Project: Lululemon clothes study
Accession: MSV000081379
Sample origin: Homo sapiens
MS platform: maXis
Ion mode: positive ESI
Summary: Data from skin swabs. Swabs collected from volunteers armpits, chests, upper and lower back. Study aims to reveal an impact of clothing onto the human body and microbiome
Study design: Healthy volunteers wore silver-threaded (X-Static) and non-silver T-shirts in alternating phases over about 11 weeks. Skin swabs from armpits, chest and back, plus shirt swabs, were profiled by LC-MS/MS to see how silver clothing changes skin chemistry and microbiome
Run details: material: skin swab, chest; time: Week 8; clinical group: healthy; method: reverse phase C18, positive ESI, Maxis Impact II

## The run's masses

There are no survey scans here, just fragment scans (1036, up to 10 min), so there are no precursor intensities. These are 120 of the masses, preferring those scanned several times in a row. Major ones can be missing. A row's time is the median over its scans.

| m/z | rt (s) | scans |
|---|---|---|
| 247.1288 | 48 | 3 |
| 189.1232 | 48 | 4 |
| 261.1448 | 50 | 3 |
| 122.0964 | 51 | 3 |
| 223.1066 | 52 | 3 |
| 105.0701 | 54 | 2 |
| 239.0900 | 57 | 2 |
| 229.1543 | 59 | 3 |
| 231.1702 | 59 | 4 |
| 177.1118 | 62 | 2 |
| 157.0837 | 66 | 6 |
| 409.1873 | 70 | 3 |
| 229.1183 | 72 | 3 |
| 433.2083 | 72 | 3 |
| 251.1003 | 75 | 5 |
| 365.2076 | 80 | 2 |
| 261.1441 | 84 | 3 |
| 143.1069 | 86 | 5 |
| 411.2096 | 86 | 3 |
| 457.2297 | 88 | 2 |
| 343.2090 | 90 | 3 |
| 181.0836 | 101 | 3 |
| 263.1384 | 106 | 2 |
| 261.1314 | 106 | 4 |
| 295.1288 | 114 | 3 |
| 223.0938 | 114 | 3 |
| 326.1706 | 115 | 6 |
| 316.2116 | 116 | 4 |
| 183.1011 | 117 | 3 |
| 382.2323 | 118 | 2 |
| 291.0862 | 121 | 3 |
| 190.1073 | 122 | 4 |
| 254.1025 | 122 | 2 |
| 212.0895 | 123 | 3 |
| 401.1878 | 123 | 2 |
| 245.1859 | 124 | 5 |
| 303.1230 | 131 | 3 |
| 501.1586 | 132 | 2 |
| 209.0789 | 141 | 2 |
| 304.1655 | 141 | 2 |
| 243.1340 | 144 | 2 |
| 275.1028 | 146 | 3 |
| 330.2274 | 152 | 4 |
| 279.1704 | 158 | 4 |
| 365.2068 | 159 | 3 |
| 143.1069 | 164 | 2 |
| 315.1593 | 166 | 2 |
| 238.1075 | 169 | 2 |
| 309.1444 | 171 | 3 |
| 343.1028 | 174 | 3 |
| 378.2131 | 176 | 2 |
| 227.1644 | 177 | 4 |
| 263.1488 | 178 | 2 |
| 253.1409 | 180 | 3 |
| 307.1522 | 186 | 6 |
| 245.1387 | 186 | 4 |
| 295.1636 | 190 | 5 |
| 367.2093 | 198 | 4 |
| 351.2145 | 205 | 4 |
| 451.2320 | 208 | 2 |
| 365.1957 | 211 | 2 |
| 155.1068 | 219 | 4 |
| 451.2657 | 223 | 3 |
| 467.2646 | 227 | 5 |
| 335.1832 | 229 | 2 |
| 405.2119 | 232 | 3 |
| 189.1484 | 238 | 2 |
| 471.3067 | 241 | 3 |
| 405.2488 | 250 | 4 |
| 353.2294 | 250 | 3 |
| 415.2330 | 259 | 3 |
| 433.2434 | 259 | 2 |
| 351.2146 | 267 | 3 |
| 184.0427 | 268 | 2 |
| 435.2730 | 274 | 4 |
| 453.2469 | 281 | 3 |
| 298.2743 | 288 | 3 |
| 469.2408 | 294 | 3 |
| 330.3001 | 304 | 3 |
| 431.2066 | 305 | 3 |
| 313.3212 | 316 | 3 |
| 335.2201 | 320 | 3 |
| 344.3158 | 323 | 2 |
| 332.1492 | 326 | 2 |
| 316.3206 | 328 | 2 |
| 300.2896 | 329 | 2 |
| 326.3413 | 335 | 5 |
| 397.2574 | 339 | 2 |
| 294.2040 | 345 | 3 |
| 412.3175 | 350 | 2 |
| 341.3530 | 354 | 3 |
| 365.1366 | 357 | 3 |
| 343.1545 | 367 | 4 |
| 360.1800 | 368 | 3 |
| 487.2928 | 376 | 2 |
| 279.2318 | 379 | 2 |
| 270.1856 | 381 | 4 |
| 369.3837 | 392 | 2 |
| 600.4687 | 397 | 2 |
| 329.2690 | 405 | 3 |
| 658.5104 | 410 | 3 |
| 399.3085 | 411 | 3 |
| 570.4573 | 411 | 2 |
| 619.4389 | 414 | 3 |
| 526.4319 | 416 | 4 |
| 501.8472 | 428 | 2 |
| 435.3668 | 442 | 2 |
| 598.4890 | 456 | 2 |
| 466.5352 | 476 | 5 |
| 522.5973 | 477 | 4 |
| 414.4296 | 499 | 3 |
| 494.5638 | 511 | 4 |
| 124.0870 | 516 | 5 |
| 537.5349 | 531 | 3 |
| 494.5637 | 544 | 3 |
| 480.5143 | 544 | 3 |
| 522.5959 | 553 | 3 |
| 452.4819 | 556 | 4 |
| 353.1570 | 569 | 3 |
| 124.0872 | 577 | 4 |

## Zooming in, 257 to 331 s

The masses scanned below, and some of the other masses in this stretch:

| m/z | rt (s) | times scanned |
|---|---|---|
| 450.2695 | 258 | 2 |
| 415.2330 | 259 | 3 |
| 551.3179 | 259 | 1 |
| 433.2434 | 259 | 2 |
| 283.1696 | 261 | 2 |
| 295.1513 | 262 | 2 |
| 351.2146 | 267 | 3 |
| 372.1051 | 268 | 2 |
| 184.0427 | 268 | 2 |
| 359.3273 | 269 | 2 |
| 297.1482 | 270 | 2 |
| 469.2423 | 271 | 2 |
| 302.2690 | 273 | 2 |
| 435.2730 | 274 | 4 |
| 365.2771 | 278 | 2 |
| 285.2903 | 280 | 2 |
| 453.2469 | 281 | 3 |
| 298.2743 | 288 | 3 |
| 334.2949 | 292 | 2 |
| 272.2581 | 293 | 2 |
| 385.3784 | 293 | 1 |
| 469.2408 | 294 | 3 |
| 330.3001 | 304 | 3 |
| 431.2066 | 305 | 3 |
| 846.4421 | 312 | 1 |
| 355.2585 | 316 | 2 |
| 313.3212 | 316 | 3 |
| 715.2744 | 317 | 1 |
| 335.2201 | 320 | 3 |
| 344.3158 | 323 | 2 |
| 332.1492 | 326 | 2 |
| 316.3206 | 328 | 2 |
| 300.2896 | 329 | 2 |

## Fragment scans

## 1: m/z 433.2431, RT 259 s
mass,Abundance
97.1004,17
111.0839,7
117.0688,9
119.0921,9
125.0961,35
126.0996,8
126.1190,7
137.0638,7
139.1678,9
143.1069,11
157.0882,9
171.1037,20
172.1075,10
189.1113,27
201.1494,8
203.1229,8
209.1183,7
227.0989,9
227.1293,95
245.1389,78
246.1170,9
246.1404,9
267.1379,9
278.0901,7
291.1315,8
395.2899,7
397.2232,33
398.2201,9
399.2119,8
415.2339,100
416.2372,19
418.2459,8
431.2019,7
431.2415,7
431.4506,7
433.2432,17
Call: Ion formula probably C21H37O9+.
Peaks: 415.2339 C21H35O8+ (H2O lost); 397.2232 C21H33O7+ (2 H2O lost); 245.1389 C12H21O5+; 227.1293 C12H19O4+; 209.1183 C12H17O3+; 201.1494 C11H21O3+; 189.1113 C9H17O4+; 171.1037 C9H15O3+; 143.1069 C8H15O2+; 125.0961 C8H13O+; 117.0688 C9H9+; 97.1004 C7H13+

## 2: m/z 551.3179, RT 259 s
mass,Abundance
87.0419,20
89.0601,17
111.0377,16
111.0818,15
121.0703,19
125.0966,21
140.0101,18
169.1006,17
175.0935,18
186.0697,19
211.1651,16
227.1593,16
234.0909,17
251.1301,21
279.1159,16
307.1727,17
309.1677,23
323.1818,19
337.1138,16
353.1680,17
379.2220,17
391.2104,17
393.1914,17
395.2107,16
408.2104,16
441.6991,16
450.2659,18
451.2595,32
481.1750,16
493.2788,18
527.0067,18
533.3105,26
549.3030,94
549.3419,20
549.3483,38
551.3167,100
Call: Precursor loses H2O to 533.3105. Small ions: 89.0601 C4H9O2+. Commonly read as 89.0601 (polyethylene glycol unit), though other structures fit.

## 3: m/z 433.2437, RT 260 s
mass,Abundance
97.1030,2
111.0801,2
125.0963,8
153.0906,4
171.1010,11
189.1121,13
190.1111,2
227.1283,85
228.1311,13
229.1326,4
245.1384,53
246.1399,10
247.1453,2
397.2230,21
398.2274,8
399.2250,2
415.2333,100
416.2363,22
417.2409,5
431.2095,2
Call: Ion formula probably C21H37O9+.
Peaks: 415.2333 C21H35O8+ (H2O lost); 397.2230 C21H33O7+ (2 H2O lost); 245.1384 C12H21O5+; 227.1283 C12H19O4+; 189.1121 C9H17O4+; 171.1010 C9H15O3+; 125.0963 C8H13O+

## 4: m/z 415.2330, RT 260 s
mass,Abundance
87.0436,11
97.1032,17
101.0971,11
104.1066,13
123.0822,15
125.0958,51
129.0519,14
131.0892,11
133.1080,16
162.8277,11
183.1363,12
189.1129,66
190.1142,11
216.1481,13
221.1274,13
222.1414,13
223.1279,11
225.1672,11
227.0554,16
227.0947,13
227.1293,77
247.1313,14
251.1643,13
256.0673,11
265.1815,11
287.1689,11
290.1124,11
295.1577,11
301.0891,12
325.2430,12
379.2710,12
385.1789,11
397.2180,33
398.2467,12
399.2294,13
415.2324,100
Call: Composition C21H35O8+; not identified further. May be an in-source fragment. Estimated probability 0.93.
Peaks: 415.2324 C21H35O8+ precursor; 397.2180 C21H33O7+ (H2O lost); 301.0891 C13H17O8+; 265.1815 C16H25O3+; 251.1643 C15H23O3+; 227.1293 C12H19O4+; 227.0554 C10H11O6+; 189.1129 C9H17O4+; 183.1363 C11H19O2+; 125.0958 C8H13O+; 123.0822 C8H11O+; 101.0971 C6H13O+; 87.0436 C4H7O2+

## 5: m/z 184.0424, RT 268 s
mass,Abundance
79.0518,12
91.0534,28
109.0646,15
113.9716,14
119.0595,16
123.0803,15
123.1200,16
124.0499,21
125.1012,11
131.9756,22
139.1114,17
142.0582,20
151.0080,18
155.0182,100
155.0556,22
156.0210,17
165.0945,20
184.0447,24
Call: Ion formula probably C8H10NO2S+. Much of the strong signal is not assigned to this ion.

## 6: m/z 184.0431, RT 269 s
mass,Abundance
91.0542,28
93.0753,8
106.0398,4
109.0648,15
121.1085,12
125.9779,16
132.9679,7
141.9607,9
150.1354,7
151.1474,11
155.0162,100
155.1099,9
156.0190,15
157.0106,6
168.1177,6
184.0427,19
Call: Composition C8H10NO2S+; not identified further. Estimated probability 0.92.
Peaks: 184.0427 C8H10NO2S+ precursor; 155.0162 C7H7O2S+ (CH3N lost); 109.0648 C7H9O+ (CHNOS lost); 91.0542 C7H7+ (CH3NO2S lost)

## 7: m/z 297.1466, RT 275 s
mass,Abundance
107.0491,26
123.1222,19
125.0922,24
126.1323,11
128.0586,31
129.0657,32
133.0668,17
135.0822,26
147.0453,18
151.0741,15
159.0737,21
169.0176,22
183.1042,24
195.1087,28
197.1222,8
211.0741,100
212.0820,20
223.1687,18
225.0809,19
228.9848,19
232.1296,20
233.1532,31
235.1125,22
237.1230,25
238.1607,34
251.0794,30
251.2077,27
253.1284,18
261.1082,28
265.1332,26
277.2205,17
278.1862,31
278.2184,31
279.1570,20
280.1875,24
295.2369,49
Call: Ion formula probably C19H21O3+. A better scan would help confirm this. Much of the strong signal is not assigned to this ion.

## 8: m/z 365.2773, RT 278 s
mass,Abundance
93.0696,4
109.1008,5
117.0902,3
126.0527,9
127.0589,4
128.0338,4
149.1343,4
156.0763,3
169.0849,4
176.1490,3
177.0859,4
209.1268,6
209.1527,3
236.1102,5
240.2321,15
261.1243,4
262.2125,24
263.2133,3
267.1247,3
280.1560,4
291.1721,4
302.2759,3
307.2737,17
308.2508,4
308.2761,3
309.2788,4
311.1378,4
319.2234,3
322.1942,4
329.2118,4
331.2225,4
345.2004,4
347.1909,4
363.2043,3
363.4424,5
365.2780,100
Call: Lauramidopropyl betaine, CCCCCCCCCCCC(=O)NCCC[N+](C)(C)CC(=O)[O-] or a close isomer (C19H38N2O3, [M+Na]+). Estimated probability 1.00.
Peaks: 365.2780 C19H38N2NaO3+ precursor; 319.2234 C18H32NaO3+ (CH6N2 lost); 262.2125 C15H29NNaO+; 240.2321 C15H30NO+; 209.1268 C9H18N2NaO2+; 149.1343 C11H17+; 126.0527 C4H9NNaO2+; 117.0902 C6H13O2+; 109.1008 C8H13+; 93.0696 C7H9+

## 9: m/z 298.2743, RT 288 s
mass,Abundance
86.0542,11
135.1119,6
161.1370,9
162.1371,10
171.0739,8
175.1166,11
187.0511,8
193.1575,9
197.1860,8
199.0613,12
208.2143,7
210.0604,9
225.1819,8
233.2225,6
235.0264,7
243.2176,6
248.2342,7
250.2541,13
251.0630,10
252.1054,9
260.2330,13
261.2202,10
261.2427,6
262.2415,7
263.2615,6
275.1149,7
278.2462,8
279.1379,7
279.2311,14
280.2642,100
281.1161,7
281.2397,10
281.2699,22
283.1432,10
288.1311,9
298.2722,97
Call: Composition C18H36NO2+; not identified further. Estimated probability 0.97.
Peaks: 298.2722 C18H36NO2+ precursor; 280.2642 C18H34NO+ (H2O lost); 250.2541 C17H32N+ (CH4O2 lost)

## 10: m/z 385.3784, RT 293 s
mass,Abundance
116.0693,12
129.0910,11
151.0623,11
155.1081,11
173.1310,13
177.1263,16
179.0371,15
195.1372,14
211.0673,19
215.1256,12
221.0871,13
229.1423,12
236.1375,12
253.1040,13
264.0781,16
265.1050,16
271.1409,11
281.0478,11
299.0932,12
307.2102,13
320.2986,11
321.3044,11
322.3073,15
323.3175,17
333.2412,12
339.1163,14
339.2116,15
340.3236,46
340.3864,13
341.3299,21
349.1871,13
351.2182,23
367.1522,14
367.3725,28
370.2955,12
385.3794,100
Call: Precursor loses C2H7N to 340.3236. Small ions: 116.0693 C5H10NO2+.

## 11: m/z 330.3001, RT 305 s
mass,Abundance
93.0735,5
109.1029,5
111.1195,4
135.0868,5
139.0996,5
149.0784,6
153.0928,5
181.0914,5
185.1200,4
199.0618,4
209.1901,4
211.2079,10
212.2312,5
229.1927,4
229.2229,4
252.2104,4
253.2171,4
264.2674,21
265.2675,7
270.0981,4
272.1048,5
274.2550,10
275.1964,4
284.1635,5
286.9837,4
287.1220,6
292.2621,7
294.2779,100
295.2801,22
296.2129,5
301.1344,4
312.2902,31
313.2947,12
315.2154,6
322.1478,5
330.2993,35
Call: Likely formula C19H39NO3 ([M+H]+, ion C19H40NO3+). Estimated probability 0.90.
Peaks: 330.2993 C19H40NO3+ precursor; 312.2902 C19H38NO2+ (H2O lost); 294.2779 C19H36NO+ (2 H2O lost); 264.2674 C18H34N+; 253.2171 C16H29O2+; 211.2079 C14H27O+; 153.0928 C9H13O2+; 109.1029 C8H13+

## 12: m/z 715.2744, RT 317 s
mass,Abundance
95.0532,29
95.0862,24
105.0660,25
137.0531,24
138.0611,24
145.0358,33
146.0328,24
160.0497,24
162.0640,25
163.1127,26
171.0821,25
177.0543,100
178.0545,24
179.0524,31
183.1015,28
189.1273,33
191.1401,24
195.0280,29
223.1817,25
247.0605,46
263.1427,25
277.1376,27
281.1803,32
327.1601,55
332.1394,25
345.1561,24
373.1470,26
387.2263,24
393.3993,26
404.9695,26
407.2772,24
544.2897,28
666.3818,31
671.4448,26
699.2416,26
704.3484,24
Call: Ion formula probably C40H43O12+. A better scan would help confirm this.

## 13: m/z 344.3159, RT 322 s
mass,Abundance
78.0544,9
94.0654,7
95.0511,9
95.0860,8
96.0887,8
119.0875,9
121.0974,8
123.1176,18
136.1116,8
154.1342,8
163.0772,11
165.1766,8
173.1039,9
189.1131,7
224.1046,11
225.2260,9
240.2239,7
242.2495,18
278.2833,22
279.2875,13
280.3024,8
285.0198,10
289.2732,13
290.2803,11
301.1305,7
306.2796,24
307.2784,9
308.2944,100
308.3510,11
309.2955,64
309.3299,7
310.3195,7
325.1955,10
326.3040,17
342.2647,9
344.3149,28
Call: Composition C20H42NO3+; not identified further. Estimated probability 0.91.
Peaks: 344.3149 C20H42NO3+ precursor; 326.3040 C20H40NO2+ (H2O lost); 308.2944 C20H38NO+ (2 H2O lost); 289.2732 C17H37O3+ (C3H5N lost); 280.3024 C19H38N+ (CH2O2 + H2O lost); 278.2833 C19H36N+; 242.2495 C15H32NO+; 136.1116 C9H14N+; 123.1176 C9H15+; 119.0875 C9H11+; 95.0860 C7H11+; 95.0511 C6H7O+; 94.0654 C6H8N+; 78.0544 C2H8NO2+

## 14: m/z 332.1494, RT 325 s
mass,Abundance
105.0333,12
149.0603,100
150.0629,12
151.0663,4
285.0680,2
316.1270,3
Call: Best structure, with high confidence: Diethylene glycol dibenzoate, O=C(OCCOCCOC(=O)c1ccccc1)c1ccccc1 (C18H18O5, [M+NH4]+). Estimated probability 0.95. Class: Benzene and substituted derivatives.
Possible structures for C18H18O5 [M+NH4]+ (probability): Diethylene glycol dibenzoate, O=C(OCCOCCOC(=O)c1ccccc1)c1ccccc1 0.95; something else 0.05
Peaks: 149.0603 C9H9O2+ (piece *CCOC(=O)c1ccccc1); 105.0333 C7H5O+ benzoyl

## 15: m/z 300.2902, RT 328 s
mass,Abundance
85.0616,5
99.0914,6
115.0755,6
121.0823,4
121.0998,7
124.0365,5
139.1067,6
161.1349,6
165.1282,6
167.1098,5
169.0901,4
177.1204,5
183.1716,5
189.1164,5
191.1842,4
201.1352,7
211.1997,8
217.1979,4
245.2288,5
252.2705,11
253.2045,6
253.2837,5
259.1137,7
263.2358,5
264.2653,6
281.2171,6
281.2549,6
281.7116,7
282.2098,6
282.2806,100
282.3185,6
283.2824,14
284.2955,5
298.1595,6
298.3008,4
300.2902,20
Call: Composition C18H38NO2+; not identified further. Estimated probability 1.00.
Peaks: 300.2902 C18H38NO2+ precursor; 282.2806 C18H36NO+ (H2O lost); 252.2705 C17H34N+ (CH4O2 lost); 165.1282 C11H17O+; 121.0998 C9H13+; 115.0755 C6H11O2+

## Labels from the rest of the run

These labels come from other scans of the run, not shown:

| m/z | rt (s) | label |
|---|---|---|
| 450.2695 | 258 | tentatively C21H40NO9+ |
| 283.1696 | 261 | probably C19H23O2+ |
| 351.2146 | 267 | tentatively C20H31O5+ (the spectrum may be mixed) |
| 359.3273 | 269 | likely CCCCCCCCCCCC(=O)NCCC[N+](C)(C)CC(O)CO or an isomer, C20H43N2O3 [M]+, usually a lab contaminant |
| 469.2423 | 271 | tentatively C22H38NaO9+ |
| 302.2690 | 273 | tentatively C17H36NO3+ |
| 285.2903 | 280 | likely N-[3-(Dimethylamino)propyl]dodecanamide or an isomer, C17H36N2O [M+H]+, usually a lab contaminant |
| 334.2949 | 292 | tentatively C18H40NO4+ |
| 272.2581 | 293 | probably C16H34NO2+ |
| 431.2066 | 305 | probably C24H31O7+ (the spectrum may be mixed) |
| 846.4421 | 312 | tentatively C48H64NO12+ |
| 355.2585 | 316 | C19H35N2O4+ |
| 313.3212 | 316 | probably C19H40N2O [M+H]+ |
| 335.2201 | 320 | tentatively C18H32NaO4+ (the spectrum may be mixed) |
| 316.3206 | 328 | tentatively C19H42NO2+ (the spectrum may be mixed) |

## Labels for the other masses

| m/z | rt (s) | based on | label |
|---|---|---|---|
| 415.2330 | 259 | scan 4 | probably C21H35O8+ |
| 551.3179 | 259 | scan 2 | no label |
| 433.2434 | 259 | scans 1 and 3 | tentatively C21H37O9+ |
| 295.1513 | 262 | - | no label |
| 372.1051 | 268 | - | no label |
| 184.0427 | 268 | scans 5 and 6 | tentatively C8H10NO2S+ (the spectrum may be mixed) |
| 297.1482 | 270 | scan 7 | tentatively C19H21O3+ (the spectrum may be mixed) |
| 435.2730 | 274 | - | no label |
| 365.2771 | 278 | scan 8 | Lauramidopropyl betaine or an isomer, C19H38N2O3 [M+Na]+, usually a lab contaminant |
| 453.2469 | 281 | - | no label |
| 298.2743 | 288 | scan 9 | C18H36NO2+ |
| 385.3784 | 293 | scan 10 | no label |
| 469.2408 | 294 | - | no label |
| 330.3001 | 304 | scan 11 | probably C19H39NO3 [M+H]+ |
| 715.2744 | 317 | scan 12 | tentatively C40H43O12+ |
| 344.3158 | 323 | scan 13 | C20H42NO3+ |
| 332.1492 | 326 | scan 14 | Diethylene glycol dibenzoate, C18H18O5 [M+NH4]+, usually a lab contaminant |
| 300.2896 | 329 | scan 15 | C18H38NO2+ |